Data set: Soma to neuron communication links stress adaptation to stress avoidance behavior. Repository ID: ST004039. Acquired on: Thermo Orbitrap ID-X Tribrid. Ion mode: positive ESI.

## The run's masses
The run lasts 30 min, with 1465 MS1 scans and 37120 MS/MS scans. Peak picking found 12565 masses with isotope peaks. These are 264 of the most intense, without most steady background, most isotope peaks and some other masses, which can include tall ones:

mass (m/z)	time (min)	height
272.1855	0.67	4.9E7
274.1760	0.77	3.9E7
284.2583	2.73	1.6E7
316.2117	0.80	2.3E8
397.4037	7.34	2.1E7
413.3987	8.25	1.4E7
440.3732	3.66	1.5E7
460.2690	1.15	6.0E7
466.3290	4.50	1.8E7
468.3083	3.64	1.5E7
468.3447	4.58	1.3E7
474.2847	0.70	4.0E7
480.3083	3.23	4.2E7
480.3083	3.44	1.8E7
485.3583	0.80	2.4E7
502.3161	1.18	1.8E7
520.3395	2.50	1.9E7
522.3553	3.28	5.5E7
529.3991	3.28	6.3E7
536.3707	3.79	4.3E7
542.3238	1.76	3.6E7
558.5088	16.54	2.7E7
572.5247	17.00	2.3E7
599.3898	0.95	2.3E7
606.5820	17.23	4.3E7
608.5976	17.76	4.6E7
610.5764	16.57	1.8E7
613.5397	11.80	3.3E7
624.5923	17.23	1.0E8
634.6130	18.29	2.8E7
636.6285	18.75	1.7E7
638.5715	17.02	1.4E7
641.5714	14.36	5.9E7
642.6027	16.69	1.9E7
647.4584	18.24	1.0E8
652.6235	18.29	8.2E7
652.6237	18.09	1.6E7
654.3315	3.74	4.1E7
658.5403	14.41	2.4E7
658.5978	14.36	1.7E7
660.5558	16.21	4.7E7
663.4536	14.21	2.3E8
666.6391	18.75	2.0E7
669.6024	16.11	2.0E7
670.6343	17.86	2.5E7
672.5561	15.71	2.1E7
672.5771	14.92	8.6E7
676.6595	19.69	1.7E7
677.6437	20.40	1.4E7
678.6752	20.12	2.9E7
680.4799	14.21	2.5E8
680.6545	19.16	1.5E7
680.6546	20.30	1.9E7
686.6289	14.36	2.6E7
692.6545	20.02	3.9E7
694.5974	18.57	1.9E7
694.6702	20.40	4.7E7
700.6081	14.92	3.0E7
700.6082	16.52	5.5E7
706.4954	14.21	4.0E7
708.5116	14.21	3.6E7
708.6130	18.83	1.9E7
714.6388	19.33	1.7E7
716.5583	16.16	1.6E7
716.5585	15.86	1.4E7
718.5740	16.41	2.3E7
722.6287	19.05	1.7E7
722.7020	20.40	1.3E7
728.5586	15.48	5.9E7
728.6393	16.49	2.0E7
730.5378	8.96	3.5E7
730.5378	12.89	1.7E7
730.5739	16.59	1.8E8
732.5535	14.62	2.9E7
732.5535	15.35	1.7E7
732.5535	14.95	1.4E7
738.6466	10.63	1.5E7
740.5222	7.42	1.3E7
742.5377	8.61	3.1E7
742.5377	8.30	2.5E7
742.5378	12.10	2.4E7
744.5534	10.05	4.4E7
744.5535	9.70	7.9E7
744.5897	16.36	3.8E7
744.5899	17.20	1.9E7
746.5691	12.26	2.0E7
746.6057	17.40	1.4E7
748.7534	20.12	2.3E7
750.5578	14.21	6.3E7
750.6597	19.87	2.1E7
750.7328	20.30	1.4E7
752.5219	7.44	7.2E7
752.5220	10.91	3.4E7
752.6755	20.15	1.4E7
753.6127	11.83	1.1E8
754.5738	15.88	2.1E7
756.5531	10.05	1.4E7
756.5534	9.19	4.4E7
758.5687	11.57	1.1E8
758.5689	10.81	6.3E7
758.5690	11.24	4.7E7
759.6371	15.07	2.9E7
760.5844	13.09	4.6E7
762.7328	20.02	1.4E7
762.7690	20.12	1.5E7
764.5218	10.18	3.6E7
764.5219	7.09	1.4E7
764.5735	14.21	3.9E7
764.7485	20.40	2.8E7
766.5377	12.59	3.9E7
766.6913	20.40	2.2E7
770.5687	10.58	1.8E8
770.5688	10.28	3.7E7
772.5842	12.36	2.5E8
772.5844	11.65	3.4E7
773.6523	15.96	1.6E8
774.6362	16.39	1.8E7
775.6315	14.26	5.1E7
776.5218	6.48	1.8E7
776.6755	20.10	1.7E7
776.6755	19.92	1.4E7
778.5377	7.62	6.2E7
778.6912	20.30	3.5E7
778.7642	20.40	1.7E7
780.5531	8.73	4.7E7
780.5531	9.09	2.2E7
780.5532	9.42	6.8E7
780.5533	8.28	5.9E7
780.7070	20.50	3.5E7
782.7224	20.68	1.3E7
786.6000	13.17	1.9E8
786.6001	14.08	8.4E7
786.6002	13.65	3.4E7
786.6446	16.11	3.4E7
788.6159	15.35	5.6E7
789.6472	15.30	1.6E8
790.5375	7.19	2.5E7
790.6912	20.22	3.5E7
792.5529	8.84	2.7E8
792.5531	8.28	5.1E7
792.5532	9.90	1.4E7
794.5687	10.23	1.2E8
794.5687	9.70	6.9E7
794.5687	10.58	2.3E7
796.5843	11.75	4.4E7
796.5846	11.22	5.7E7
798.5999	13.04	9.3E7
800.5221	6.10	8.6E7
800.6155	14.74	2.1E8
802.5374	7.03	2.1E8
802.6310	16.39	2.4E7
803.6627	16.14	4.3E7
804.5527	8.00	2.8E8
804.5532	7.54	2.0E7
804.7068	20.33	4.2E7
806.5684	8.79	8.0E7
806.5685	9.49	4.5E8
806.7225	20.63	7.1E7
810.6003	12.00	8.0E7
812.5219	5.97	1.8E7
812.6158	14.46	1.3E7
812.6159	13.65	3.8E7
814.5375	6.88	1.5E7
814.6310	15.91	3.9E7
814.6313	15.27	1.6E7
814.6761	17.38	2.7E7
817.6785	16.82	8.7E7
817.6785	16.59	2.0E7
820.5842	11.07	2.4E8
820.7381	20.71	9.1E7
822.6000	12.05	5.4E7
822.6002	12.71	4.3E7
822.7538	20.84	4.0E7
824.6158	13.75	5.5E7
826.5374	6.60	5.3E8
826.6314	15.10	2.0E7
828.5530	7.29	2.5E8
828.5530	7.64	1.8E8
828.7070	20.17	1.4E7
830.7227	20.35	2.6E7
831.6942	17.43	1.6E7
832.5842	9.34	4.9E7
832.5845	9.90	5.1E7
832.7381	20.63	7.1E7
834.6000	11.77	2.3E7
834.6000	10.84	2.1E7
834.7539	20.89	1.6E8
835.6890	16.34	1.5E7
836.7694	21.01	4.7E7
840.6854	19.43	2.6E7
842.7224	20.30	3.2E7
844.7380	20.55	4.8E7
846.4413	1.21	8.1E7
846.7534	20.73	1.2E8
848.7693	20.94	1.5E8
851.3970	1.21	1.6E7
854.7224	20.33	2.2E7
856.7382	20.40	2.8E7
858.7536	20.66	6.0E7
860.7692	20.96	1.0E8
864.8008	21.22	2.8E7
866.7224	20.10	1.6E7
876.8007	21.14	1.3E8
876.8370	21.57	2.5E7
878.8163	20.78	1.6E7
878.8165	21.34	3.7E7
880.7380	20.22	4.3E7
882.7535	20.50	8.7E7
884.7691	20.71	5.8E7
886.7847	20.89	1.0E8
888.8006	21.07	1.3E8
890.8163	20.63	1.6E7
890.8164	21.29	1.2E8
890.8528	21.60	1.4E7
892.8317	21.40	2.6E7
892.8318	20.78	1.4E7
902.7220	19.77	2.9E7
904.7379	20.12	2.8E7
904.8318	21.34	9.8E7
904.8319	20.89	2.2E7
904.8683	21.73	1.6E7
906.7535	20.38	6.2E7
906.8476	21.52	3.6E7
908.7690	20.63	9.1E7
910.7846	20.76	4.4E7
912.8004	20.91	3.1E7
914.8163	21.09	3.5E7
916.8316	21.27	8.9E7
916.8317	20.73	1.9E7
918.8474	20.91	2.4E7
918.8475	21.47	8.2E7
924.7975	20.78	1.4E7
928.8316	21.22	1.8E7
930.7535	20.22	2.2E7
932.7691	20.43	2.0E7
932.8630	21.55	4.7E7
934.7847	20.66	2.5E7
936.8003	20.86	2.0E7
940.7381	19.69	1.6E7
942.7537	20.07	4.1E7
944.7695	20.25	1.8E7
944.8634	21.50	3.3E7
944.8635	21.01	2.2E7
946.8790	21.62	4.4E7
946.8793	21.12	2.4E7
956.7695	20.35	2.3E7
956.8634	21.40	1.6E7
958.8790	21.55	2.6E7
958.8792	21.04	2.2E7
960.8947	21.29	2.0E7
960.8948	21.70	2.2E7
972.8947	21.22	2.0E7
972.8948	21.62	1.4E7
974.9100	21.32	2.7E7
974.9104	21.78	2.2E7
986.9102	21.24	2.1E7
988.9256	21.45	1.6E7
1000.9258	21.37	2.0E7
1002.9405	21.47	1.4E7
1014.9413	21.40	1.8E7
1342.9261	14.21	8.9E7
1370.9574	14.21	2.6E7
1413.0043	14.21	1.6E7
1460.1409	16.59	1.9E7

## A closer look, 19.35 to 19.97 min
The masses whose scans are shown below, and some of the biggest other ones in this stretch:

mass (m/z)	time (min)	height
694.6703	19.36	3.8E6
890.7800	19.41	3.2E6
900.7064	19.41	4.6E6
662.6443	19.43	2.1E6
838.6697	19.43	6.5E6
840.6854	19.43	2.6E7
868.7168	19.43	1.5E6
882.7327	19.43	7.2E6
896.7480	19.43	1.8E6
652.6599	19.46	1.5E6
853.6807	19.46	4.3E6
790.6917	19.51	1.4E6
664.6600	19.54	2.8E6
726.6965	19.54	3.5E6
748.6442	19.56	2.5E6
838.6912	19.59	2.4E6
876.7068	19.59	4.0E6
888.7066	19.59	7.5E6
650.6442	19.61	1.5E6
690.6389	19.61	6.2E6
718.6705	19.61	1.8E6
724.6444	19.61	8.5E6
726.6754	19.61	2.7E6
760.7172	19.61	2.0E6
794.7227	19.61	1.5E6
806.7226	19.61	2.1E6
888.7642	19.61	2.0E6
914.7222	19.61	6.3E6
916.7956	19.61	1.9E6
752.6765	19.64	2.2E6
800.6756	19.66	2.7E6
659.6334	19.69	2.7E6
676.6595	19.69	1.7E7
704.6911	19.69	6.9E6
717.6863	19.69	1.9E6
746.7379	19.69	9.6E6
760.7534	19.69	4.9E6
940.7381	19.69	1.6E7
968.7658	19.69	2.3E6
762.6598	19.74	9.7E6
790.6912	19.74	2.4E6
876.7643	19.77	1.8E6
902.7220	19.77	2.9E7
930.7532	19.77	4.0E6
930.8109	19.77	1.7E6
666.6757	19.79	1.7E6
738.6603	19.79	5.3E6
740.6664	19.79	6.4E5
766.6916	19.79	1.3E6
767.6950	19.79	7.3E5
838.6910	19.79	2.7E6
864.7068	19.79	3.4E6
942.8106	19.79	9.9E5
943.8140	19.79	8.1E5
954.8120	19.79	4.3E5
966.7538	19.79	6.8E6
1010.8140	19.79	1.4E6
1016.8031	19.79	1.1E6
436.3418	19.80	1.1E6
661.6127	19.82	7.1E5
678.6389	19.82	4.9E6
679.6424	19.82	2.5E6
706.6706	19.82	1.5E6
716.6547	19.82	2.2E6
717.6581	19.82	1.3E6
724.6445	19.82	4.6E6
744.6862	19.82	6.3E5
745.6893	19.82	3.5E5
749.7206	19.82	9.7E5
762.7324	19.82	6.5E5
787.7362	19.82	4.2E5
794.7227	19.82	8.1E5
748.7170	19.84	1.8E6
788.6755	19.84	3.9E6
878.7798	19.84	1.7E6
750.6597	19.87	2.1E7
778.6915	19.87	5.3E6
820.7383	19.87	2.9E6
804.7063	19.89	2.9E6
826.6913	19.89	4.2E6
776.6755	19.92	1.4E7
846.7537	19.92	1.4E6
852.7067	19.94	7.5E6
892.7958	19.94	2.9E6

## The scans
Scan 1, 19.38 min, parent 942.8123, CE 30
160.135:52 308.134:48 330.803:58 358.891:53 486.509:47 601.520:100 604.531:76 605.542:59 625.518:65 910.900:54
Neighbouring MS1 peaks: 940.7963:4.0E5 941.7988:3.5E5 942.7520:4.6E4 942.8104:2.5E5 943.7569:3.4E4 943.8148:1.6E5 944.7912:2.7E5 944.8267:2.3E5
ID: Composition C59H108NO7+; not identified further. This scan alone may not settle the call. Much of the strong signal is not assigned to this ion.

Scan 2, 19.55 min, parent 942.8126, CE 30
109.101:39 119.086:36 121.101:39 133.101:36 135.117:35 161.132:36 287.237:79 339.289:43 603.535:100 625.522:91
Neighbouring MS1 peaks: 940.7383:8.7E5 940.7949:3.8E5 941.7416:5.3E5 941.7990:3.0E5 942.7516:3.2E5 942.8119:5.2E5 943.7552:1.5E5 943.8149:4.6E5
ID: Best ion formula, uncertain: C59H108NO7+.
Annotated peaks:
109.101: C8H13+
119.086: C9H11+
121.101: C9H13+
133.101: C10H13+
135.117: C10H15+
161.132: C12H17+
287.237: C20H31O+
339.289: C21H39O3+
603.535: C39H71O4+

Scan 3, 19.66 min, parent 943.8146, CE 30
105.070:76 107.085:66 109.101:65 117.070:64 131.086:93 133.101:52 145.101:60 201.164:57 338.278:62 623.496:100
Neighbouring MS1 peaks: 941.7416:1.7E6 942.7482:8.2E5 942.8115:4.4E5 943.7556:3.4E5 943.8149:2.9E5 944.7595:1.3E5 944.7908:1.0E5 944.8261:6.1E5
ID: Composition C59H108NO7+; not identified further. Class: Glycerolipids. The selected precursor is its M+1 isotope peak. The spectrum may be mixed.

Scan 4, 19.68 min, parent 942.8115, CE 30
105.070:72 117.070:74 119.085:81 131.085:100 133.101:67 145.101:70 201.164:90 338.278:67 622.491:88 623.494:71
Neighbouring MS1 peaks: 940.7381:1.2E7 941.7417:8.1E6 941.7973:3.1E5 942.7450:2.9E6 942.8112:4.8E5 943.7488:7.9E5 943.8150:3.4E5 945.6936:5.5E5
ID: Best ion formula, uncertain: C59H108NO7+. The spectrum may be mixed.
Annotated peaks:
105.070: C8H9+
117.070: C9H9+
119.085: C9H11+
131.085: C10H11+
133.101: C10H13+
145.101: C11H13+
201.164: C15H21+

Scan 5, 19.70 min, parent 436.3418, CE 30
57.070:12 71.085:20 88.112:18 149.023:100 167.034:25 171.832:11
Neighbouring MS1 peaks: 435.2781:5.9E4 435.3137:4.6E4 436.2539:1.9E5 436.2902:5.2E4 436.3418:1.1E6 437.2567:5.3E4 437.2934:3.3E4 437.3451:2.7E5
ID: Likely formula C26H42O4 ([M+NH4]+, ion C26H46NO4+). Class: Benzene and substituted derivatives.
Structure candidates for C26H42O4 [M+NH4]+, most likely first:
Dinonyl phthalate, CCCCCCCCCOC(=O)c1ccccc1C(=O)OCCCCCCCCC (0.11)
Octyl decyl phthalate, CCCCCCCCCCOC(=O)c1ccccc1C(=O)OCCCCCCCC (0.05)
1-O-heptyl 2-O-undecyl benzene-1,2-dicarboxylate, CCCCCCCCCCCOC(=O)c1ccccc1C(=O)OCCCCCCC (0.04)
bis(2-ethylheptyl) benzene-1,2-dicarboxylate, CCCCCC(CC)COC(=O)c1ccccc1C(=O)OCC(CC)CCCCC (0.03)
none of these (0.77)
Annotated peaks:
57.070: C4H9+
71.085: C5H11+
149.023: C8H5O3+
167.034: C8H7O4+

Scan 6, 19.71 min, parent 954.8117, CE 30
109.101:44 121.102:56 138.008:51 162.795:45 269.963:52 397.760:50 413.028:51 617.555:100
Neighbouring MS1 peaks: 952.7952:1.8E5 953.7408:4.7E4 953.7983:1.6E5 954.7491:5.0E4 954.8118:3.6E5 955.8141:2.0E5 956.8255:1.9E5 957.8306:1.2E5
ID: Best ion formula, uncertain: C60H108NO7+.

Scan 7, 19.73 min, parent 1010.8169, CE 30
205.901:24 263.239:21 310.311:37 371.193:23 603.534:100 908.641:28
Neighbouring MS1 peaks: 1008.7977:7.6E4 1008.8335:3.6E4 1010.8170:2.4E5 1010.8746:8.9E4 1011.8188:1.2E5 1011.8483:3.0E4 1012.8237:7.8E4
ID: Composition C59H113NO9P+; not identified further. This scan alone may not settle the call.

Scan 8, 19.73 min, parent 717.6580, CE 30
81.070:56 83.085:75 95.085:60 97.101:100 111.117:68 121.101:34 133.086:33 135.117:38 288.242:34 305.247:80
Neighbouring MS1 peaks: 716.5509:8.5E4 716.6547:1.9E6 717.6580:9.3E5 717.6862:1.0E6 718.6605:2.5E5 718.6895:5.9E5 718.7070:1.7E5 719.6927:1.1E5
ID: Low-mass fragments fit 121.101 C9H13+, 111.117 C8H15+, 97.101 C7H13+, 95.085 C7H11+, 83.085 C6H11+, 81.070 C6H9+. The spectrum may be mixed.

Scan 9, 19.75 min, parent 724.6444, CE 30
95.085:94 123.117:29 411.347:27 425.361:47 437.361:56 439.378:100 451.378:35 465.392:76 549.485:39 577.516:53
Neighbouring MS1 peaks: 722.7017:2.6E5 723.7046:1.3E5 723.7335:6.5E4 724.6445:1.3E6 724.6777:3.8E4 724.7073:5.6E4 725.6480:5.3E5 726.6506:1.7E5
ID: Composition C44H86NO6+; not identified further.
Annotated peaks:
95.085: C7H11+
123.117: C9H15+
411.347: C25H47O4+
425.361: C26H49O4+
437.361: C27H49O4+
439.378: C27H51O4+
451.378: C28H51O4+
465.392: C29H53O4+
577.516: C37H69O4+ (C7H17NO2 lost)

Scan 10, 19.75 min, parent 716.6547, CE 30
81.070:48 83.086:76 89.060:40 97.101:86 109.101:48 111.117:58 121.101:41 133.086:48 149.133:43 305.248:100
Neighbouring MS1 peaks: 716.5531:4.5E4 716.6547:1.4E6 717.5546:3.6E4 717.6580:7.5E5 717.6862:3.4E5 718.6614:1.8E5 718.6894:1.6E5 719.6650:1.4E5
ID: Best ion formula, uncertain: C46H86NO4+.
Structure candidates for C46H82O4 [M+NH4]+, most likely first:
CCCCCC=CCC=CCC=CCC=CCCCC(=O)OC(CCCCCCCCCCCCCCCCC)CCCCCCCC(=O)O (in silico) (0.11)
10-[(Z)-hexacos-15-enoyl]oxyicosa-11,14,17-trienoic acid, CCC=CCC=CCC=CC(CCCCCCCCC(=O)O)OC(=O)CCCCCCCCCCCCCC=CCCCCCCCCCC (0.04)
none of these (0.85)
Annotated peaks:
81.070: C6H9+
83.086: C6H11+
97.101: C7H13+
109.101: C8H13+
111.117: C8H15+
121.101: C9H13+
149.133: C11H17+

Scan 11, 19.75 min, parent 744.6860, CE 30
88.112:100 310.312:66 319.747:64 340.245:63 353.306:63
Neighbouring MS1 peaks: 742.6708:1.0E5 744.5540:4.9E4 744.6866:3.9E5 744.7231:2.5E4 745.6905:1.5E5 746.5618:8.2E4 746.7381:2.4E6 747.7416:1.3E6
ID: Best ion formula, uncertain: C48H90NO4+. This scan alone may not settle the call.

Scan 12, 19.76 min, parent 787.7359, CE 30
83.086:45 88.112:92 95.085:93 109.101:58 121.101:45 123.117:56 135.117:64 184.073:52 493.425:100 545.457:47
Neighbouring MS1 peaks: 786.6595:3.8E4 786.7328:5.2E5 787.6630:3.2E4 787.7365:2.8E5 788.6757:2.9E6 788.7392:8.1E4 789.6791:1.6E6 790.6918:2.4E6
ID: Low-mass fragments fit 135.117 C10H15+, 123.117 C9H15+, 121.101 C9H13+, 109.101 C8H13+, 95.085 C7H11+, 88.112 C5H14N+, 83.086 C6H11+.

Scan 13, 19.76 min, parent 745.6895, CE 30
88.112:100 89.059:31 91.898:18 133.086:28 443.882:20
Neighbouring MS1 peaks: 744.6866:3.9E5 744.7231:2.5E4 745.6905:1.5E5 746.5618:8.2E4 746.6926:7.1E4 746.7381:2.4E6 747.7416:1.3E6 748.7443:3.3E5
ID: Low-mass fragments fit 89.059 C4H9O2+, 88.112 C5H14N+.

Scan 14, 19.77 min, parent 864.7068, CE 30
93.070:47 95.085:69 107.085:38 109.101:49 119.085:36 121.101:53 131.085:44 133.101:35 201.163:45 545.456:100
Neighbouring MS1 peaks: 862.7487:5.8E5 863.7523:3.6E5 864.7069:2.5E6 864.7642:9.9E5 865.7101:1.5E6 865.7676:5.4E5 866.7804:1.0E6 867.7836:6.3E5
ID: Composition C55H94NO6+; not identified further.
Annotated peaks:
93.070: C7H9+
95.085: C7H11+
107.085: C8H11+
109.101: C8H13+
119.085: C9H11+
121.101: C9H13+
131.085: C10H11+
133.101: C10H13+
201.163: C15H21+
545.456: C35H61O4+

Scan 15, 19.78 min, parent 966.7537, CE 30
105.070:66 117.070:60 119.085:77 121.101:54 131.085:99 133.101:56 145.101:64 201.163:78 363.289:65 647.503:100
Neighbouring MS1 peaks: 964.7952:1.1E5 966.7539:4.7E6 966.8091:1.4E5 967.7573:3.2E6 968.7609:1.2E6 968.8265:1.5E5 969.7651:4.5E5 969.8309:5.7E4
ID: Level 3: TG 60:13 | C63H96O6 | [M+NH4]+.
Annotated peaks:
105.070: C8H9+
117.070: C9H9+
119.085: C9H11+
121.101: C9H13+
131.085: C10H11+
133.101: C10H13+
145.101: C11H13+
201.163: C15H21+
363.289: C23H39O3+
647.503: C43H67O4+

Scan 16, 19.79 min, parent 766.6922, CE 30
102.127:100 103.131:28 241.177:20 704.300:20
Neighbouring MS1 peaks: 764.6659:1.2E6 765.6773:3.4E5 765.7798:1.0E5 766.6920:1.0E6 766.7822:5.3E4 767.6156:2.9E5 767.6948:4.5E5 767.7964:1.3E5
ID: Best ion formula, uncertain: C47H92NO6+.

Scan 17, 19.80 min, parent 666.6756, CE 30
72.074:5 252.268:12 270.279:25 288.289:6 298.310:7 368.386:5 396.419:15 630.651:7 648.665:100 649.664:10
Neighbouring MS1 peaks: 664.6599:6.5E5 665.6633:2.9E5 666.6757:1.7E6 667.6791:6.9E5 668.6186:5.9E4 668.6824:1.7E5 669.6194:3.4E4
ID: Likely formula C43H87NO3 ([M+H]+, ion C43H88NO3+). Class: Sphingolipids.
Annotated peaks:
252.268: C17H34N+
270.279: C17H36NO+
288.289: C17H38NO2+
298.310: C19H40NO+
396.419: C26H54NO+
648.665: C43H86NO2+ (H2O lost)

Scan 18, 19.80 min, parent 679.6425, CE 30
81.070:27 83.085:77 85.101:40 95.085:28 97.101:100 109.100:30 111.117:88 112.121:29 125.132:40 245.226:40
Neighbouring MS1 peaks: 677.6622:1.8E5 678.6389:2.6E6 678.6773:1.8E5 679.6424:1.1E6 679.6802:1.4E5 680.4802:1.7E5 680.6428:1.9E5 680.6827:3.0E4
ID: Best ion formula, uncertain: C43H84NO4+. The selected precursor is its M+1 isotope peak.

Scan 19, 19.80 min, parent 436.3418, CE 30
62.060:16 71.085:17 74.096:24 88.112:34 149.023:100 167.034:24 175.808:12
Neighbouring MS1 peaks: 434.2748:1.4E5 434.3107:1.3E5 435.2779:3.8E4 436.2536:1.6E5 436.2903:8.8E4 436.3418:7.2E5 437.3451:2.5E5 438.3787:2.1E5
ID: Composition C26H46NO4+; not identified further.
Annotated peaks:
71.085: C5H11+
149.023: C8H5O3+
167.034: C8H7O4+

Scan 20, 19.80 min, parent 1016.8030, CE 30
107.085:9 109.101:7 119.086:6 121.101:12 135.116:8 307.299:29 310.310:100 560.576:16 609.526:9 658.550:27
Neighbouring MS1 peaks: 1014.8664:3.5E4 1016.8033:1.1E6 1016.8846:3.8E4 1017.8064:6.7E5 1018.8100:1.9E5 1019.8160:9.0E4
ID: Best ion formula, uncertain: C61H111NO8P+.
Structure candidates for C61H110NO8P [M+H]+, most likely first:
CCC=CCC=CCC=CCC=CCC=CCCCC(=O)OC(COCCCCCCCCCCCCC=CCCCC)COP(=O)(O)OCCNC(=O)CCCCCCCCCCCCCCCCC (0.17)
CCC=CCC=CCC=CCC=CCC=CCC=CCCC(=O)OC(COCCCCCCCCCCCCCCCC)COP(=O)(O)OCCNC(=O)CCCCCCCCCCCCCCCCC (0.04)
none of these (0.79)
Annotated peaks:
107.085: C8H11+
109.101: C8H13+
119.086: C9H11+
121.101: C9H13+
135.116: C10H15+
307.299: C21H39O+
310.310: C20H40NO+
560.576: C38H74NO+
658.550: C38H77NO5P+

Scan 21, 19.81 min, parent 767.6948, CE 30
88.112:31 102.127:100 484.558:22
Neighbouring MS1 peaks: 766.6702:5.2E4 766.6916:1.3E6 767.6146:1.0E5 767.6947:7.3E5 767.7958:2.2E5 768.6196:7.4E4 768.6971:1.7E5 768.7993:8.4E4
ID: Best ion formula, uncertain: C47H92NO6+. The selected precursor is its M+1 isotope peak.

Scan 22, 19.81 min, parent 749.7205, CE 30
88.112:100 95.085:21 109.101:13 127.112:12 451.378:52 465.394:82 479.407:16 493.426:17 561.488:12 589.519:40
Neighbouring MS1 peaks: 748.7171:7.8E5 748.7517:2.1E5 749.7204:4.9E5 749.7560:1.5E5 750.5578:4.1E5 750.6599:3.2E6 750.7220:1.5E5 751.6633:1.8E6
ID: Low-mass fragments fit 127.112 C8H15O+, 109.101 C8H13+, 95.085 C7H11+, 88.112 C5H14N+.

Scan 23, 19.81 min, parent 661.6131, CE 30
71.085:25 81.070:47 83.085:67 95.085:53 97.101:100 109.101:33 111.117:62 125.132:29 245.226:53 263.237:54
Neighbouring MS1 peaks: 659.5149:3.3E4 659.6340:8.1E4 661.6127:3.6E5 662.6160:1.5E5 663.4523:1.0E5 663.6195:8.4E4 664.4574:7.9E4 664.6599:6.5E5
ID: Best ion formula, uncertain: C43H81O4+.
Annotated peaks:
71.085: C5H11+
81.070: C6H9+
83.085: C6H11+
95.085: C7H11+
97.101: C7H13+
109.101: C8H13+
111.117: C8H15+
125.132: C9H17+
245.226: C18H29+
263.237: C18H31O+

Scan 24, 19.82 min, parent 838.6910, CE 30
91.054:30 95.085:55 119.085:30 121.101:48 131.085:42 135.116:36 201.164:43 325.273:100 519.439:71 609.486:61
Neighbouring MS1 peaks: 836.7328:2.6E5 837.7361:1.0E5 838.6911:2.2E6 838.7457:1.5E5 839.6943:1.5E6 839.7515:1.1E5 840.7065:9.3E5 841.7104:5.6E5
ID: Best ion formula, uncertain: C53H92NO6+.
Annotated peaks:
91.054: C7H7+
95.085: C7H11+
119.085: C9H11+
121.101: C9H13+
131.085: C10H11+
135.116: C10H15+
201.164: C15H21+
325.273: C20H37O3+
519.439: C33H59O4+
609.486: C40H65O4+

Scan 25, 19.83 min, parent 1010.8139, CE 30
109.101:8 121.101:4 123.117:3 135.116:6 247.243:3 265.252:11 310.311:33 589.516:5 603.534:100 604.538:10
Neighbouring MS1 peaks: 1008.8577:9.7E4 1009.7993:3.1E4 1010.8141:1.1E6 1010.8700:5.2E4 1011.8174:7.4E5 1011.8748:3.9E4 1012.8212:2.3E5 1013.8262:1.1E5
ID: Likely formula C59H112NO9P ([M+H]+, ion C59H113NO9P+). Class: Glycerophospholipids.
Structure candidates for C59H112NO9P [M+H]+, most likely first:
CCCCCCCCC=CCCCCCCCC(=O)OCC(COP(=O)(O)OCCNC(=O)CCCCCCCCCCCCCCCCC)OC(=O)CCCCCCCC=CCCCCCCCC (0.44)
none of these (0.56)
Annotated peaks:
109.101: C8H13+
135.116: C10H15+
265.252: C18H33O+
310.311: C20H40NO+
589.516: C38H69O4+
603.534: C39H71O4+

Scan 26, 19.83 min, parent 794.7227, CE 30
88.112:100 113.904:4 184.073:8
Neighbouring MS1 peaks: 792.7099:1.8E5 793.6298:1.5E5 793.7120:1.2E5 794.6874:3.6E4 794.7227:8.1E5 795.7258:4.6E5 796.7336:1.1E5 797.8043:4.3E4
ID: Best ion formula, uncertain: C49H96NO6+.
Annotated peaks:
88.112: C5H14N+

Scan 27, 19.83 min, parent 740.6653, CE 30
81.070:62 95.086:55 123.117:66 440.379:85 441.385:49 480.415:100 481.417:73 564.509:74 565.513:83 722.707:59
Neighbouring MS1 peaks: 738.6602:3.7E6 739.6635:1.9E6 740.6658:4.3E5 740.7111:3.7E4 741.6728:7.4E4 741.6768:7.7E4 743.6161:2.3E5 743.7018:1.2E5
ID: Low-mass fragments fit 123.117 C9H15+, 95.086 C7H11+, 81.070 C6H9+.

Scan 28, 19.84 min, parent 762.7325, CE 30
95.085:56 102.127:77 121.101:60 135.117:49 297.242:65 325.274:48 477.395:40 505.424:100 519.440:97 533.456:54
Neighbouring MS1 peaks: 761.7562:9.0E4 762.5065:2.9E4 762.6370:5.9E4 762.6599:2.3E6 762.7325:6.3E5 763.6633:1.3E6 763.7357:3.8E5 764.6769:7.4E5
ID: Low-mass fragments fit 135.117 C10H15+, 121.101 C9H13+, 102.127 C6H16N+, 95.085 C7H11+. The spectrum may be mixed.

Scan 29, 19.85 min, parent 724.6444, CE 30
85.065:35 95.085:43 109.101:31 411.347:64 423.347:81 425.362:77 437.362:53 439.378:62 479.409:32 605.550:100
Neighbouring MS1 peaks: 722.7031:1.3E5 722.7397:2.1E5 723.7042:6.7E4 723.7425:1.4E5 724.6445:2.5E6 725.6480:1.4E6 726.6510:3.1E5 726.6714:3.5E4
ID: Level 3: TG 41:1 | C44H82O6 | [M+NH4]+.
Annotated peaks:
85.065: C5H9O+
95.085: C7H11+
109.101: C8H13+
411.347: C25H47O4+
423.347: C26H47O4+
425.362: C26H49O4+
437.362: C27H49O4+
439.378: C27H51O4+
479.409: C30H55O4+
605.550: C39H73O4+ (C5H13NO2 lost)

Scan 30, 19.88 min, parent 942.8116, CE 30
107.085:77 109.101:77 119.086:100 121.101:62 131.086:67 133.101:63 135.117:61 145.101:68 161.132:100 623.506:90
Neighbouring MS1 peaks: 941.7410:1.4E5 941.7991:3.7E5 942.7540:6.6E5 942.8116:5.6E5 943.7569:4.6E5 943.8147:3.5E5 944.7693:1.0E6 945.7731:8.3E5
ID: Best ion formula, uncertain: C59H108NO7+. The spectrum may be mixed.
Annotated peaks:
107.085: C8H11+
109.101: C8H13+
119.086: C9H11+
121.101: C9H13+
131.086: C10H11+
133.101: C10H13+
135.117: C10H15+
145.101: C11H13+
161.132: C12H17+

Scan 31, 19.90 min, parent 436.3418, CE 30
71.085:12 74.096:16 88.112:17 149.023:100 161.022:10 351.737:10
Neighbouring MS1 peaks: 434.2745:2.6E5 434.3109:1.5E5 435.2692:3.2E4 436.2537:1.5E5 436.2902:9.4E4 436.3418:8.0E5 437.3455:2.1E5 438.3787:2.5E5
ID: Likely formula C26H42O4 ([M+NH4]+, ion C26H46NO4+).
Annotated peaks:
71.085: C5H11+
149.023: C8H5O3+

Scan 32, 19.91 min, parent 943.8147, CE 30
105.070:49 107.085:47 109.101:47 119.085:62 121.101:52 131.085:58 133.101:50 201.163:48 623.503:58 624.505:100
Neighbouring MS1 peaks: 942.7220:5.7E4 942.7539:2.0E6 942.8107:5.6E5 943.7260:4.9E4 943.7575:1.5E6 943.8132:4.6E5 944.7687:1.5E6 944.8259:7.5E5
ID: Composition C59H108NO7+; not identified further. Class: Glycerolipids. The selected precursor is its M+1 isotope peak. The spectrum may be mixed.

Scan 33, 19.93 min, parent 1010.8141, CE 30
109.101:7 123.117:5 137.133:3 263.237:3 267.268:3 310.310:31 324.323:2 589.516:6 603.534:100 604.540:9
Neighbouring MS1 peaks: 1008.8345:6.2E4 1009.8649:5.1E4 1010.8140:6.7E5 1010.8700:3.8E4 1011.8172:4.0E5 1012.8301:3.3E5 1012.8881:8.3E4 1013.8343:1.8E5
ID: Likely formula C59H112NO9P ([M+H]+, ion C59H113NO9P+). Class: Glycerophospholipids.
Structure candidates for C59H112NO9P [M+H]+, most likely first:
CCCCCCCCC=CCCCCCCCC(=O)OCC(COP(=O)(O)OCCNC(=O)CCCCCCCCCCCCCCCCC)OC(=O)CCCCCCCC=CCCCCCCCC (0.44)
none of these (0.56)
Annotated peaks:
109.101: C8H13+
123.117: C9H15+
310.310: C20H40NO+
603.534: C39H71O4+

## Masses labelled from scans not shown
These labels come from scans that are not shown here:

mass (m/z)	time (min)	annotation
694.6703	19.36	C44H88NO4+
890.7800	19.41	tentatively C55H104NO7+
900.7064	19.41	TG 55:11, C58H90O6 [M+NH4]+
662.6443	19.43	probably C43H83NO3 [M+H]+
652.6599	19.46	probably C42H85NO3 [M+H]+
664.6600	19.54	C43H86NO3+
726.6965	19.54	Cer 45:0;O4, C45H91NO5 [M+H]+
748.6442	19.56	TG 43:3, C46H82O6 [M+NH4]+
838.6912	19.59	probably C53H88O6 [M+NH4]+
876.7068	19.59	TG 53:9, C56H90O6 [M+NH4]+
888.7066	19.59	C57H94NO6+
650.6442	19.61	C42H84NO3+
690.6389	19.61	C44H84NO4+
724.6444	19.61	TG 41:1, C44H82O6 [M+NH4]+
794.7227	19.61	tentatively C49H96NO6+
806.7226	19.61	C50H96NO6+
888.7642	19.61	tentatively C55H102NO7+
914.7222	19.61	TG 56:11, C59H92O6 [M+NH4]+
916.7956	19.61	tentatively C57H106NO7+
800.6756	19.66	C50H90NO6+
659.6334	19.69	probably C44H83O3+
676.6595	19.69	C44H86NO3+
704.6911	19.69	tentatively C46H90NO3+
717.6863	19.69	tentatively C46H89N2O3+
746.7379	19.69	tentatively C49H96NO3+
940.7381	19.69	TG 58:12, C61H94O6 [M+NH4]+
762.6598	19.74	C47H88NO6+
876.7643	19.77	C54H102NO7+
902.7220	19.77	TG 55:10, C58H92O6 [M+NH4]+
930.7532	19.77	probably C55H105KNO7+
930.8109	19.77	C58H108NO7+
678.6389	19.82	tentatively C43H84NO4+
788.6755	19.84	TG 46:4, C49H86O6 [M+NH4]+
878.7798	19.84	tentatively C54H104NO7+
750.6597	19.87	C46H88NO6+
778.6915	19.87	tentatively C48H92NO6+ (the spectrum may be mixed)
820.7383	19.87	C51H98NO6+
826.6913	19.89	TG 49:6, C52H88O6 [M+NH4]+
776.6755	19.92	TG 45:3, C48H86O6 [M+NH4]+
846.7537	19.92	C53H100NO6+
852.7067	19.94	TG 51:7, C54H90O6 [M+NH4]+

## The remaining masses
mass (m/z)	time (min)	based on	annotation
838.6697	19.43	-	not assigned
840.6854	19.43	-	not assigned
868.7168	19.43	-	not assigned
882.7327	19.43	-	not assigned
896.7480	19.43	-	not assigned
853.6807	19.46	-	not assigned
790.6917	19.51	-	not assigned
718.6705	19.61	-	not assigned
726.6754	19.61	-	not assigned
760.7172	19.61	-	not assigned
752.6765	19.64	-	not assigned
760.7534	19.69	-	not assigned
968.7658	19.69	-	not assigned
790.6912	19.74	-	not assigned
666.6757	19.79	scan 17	probably C43H87NO3 [M+H]+
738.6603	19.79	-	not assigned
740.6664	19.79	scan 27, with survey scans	probably an isotope peak of 738.6603
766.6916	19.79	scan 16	tentatively C47H92NO6+
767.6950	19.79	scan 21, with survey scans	probably an isotope peak of 766.6916
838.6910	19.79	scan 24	tentatively C53H92NO6+
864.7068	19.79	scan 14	C55H94NO6+
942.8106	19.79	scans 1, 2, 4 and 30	probably C59H108NO7+ (the spectrum may be mixed)
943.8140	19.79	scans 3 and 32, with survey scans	probably an isotope peak of 942.8106
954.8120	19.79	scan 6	tentatively C60H108NO7+
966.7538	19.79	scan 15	TG 60:13, C63H96O6 [M+NH4]+
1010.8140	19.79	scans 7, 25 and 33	probably C59H112NO9P [M+H]+
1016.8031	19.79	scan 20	tentatively C61H111NO8P+
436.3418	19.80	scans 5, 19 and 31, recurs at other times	probably C26H42O4 [M+NH4]+ (perhaps background, or a peak's tail)
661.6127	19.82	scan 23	tentatively C43H81O4+
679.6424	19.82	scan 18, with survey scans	probably an isotope peak of 678.6389
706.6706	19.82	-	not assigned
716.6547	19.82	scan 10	tentatively C46H86NO4+
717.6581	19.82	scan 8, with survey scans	probably an isotope peak of 716.6547
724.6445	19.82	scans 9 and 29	TG 41:1, C44H82O6 [M+NH4]+
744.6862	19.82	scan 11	tentatively C48H90NO4+
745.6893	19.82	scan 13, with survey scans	probably an isotope peak of 744.6862
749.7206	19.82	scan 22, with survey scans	probably an isotope peak of 748.7170
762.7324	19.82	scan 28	not assigned
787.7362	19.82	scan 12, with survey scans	probably an isotope peak of 786.7329
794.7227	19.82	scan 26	tentatively C49H96NO6+
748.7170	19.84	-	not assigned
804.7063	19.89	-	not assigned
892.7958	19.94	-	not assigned